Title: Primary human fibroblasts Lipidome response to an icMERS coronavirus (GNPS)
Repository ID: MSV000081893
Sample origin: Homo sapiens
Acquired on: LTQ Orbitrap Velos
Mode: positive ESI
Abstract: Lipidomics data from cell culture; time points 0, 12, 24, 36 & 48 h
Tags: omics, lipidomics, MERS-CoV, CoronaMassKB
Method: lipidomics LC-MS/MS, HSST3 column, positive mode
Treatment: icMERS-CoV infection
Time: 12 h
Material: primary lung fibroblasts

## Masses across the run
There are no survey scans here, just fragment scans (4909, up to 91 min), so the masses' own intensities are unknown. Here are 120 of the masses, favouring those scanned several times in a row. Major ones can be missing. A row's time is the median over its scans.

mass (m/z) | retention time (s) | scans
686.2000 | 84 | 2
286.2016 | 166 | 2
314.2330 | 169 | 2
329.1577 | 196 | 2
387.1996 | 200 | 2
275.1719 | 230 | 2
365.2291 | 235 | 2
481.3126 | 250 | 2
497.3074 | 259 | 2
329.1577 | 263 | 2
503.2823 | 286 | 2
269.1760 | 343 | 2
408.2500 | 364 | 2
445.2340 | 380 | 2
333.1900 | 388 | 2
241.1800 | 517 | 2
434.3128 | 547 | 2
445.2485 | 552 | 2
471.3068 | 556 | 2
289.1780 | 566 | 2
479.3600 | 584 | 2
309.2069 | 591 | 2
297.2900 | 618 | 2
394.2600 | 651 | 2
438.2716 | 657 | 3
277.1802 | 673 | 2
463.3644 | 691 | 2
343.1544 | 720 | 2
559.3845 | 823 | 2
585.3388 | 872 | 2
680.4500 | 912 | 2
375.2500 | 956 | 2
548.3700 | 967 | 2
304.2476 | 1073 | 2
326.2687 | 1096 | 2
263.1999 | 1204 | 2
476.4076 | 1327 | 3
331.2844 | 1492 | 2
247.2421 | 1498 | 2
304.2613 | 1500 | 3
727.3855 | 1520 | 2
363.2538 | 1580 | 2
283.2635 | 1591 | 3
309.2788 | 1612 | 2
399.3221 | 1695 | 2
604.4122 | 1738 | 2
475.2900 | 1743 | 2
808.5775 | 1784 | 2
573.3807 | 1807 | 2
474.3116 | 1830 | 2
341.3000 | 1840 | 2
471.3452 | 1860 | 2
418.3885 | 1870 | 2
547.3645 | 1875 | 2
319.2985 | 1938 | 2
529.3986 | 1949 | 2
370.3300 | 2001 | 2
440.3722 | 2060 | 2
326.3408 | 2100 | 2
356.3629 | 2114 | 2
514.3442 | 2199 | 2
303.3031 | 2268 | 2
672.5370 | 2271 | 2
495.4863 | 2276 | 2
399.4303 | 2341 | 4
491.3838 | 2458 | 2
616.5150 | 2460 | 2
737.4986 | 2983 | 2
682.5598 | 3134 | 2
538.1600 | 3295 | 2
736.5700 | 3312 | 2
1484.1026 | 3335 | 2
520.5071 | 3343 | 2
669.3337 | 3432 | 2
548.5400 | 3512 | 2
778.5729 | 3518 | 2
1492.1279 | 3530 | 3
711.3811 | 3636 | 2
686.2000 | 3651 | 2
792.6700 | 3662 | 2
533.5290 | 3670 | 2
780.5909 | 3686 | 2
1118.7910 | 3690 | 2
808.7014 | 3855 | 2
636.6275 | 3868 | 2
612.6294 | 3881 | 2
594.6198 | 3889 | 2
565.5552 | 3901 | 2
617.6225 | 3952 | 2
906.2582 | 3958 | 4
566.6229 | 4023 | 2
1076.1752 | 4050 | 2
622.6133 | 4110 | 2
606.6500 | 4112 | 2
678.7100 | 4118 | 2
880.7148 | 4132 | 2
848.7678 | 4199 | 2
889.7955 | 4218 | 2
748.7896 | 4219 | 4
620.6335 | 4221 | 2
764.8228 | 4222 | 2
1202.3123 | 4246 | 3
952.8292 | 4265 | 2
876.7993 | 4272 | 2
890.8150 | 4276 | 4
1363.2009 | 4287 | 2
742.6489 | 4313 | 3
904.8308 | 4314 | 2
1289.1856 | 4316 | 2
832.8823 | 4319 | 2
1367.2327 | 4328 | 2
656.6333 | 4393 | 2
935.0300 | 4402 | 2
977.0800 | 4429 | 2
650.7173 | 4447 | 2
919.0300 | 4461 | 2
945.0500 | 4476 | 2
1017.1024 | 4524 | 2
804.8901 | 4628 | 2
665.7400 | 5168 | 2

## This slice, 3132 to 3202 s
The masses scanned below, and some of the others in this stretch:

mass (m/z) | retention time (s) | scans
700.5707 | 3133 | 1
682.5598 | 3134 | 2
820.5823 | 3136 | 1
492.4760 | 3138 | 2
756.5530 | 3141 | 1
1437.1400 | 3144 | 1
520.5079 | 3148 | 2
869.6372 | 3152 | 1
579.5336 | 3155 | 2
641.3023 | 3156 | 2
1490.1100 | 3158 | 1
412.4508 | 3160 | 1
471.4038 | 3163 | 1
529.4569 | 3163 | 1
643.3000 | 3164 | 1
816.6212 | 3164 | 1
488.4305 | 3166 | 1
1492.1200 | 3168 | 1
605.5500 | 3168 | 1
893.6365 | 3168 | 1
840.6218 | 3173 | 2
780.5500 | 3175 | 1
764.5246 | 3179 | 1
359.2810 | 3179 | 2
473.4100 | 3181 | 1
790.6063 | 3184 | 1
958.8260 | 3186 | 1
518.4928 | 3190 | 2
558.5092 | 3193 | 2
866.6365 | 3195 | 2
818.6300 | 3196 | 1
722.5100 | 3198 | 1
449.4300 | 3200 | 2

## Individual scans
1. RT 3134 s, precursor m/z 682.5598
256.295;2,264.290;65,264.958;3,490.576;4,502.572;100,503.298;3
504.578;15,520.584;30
Composition C40H76NO7+; not identified further. This scan alone may not settle the call.

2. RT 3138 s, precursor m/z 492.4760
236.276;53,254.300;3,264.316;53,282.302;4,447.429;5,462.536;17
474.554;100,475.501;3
Composition C32H62NO2+; not identified further. This scan alone may not settle the call. Much of the strong signal is not assigned to this ion.

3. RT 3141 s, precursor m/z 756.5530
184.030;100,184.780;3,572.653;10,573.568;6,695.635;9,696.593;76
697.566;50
Ion formula probably C42H79NO8P+. This scan alone may not settle the call.

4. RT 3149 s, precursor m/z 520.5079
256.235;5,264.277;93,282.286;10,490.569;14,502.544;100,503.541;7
Composition C34H66NO2+; not identified further. This scan alone may not settle the call. Much of the strong signal is not assigned to this ion.

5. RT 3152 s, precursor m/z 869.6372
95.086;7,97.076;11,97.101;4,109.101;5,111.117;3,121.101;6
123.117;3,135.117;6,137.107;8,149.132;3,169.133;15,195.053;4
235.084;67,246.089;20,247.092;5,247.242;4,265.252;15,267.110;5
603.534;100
Fragments with one fitting formula: 137.107 C8H13N2+, 135.117 C10H15+, 121.101 C9H13+, 109.101 C8H13+, 97.076 C5H9N2+, 95.086 C7H11+. Formula: undetermined. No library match.

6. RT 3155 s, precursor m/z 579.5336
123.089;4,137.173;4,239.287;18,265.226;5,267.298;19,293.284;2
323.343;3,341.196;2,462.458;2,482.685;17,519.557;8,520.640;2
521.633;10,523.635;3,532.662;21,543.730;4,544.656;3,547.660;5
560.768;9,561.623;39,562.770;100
Composition C37H71O4+; not identified further. This scan alone may not settle the call.

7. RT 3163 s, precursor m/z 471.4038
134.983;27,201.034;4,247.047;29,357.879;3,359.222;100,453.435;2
Composition C28H55O5+; not identified further. This scan alone may not settle the call. Much of the strong signal is not assigned to this ion.

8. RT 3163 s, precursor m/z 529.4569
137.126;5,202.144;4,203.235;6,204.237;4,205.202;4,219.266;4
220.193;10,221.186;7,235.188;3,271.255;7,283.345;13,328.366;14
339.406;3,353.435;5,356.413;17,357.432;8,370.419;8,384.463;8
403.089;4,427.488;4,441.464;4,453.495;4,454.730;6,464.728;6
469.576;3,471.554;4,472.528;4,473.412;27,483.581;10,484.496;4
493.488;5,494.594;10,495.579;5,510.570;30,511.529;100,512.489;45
Ion formula probably C30H61N2O5+. This ion alone may not settle the call.

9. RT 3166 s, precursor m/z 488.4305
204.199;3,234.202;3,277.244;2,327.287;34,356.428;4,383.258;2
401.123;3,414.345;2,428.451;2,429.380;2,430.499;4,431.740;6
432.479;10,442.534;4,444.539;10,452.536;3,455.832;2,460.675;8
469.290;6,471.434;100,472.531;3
Ion formula probably C28H58NO5+. Much of the strong signal is not assigned to this ion.

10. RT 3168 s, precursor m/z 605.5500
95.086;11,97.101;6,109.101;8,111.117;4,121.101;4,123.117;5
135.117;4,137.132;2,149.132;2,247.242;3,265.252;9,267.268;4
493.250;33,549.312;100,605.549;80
Ion formula probably C39H73O4+.

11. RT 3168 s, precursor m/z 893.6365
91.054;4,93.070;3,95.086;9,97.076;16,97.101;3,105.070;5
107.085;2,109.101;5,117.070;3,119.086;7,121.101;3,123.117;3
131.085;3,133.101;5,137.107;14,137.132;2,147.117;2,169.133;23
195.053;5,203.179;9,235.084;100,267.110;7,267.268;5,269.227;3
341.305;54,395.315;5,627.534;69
Fragments with one fitting formula: 137.107 C8H13N2+, 119.086 C9H11+, 109.101 C8H13+, 105.070 C8H9+, 97.076 C5H9N2+, 95.086 C7H11+. Formula: undetermined. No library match.

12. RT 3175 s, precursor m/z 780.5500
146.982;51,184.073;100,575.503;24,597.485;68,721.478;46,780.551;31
Composition C42H80NNaO8P+; not identified further. Class: Glycerophospholipids.
Peak assignments: 146.982 = C2H5NaO4P+; 721.478 = C39H71NaO8P+ (C3H9N lost); 780.551 = C42H80NNaO8P+ (precursor)

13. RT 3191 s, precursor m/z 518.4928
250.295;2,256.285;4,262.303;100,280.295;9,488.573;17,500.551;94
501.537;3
Composition C34H64NO2+; not identified further. This scan alone may not settle the call. Much of the strong signal is not assigned to this ion.

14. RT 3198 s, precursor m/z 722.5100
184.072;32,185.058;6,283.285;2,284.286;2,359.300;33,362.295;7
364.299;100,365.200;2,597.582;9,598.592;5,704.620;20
Composition C41H73NO7P+; not identified further. Class: Glycerophospholipids. This scan alone may not settle the call.
Peak assignments: 184.072 = C5H15NO4P+

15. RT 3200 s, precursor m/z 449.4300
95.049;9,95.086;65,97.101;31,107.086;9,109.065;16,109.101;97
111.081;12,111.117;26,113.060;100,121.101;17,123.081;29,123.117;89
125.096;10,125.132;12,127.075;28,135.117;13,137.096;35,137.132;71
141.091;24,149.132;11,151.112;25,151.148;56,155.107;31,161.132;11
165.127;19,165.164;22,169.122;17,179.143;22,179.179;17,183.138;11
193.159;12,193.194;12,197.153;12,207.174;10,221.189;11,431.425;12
Fragments with one fitting formula: 165.164 C12H21+, 161.132 C12H17+, 151.148 C11H19+, 149.132 C11H17+, 137.132 C10H17+, 135.117 C10H15+, 125.132 C9H17+, 123.117 C9H15+, 121.101 C9H13+, 111.117 C8H15+, 109.101 C8H13+, 107.086 C8H11+, 97.101 C7H13+, 95.086 C7H11+. Formula: undetermined. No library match.

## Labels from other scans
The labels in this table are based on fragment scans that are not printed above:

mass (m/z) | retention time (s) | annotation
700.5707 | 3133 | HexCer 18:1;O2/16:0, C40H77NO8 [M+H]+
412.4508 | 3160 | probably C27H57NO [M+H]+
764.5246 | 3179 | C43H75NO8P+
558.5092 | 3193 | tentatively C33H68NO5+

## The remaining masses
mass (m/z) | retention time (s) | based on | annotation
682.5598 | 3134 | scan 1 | probably C40H76NO7+
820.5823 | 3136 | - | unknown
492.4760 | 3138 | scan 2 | probably C32H62NO2+ (the spectrum may be mixed)
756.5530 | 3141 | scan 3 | tentatively C42H79NO8P+
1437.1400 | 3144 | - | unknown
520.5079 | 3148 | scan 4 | probably C34H66NO2+ (the spectrum may be mixed)
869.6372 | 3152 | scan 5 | unknown
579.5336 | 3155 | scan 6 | probably C37H71O4+
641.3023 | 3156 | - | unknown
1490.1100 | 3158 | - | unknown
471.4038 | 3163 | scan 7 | probably C28H55O5+ (the spectrum may be mixed)
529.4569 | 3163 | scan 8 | tentatively C30H61N2O5+
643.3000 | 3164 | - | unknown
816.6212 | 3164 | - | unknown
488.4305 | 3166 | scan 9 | tentatively C28H58NO5+ (the spectrum may be mixed)
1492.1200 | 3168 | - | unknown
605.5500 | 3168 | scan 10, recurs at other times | tentatively C39H73O4+ (perhaps background, or a peak's tail)
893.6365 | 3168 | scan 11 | unknown
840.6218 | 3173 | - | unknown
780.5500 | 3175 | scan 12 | C42H80NNaO8P+
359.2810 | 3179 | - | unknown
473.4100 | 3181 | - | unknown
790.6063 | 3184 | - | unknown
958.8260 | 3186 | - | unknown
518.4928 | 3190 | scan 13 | probably C34H64NO2+ (the spectrum may be mixed)
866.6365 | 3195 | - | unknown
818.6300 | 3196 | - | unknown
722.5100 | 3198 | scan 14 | probably C41H73NO7P+
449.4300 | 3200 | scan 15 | unknown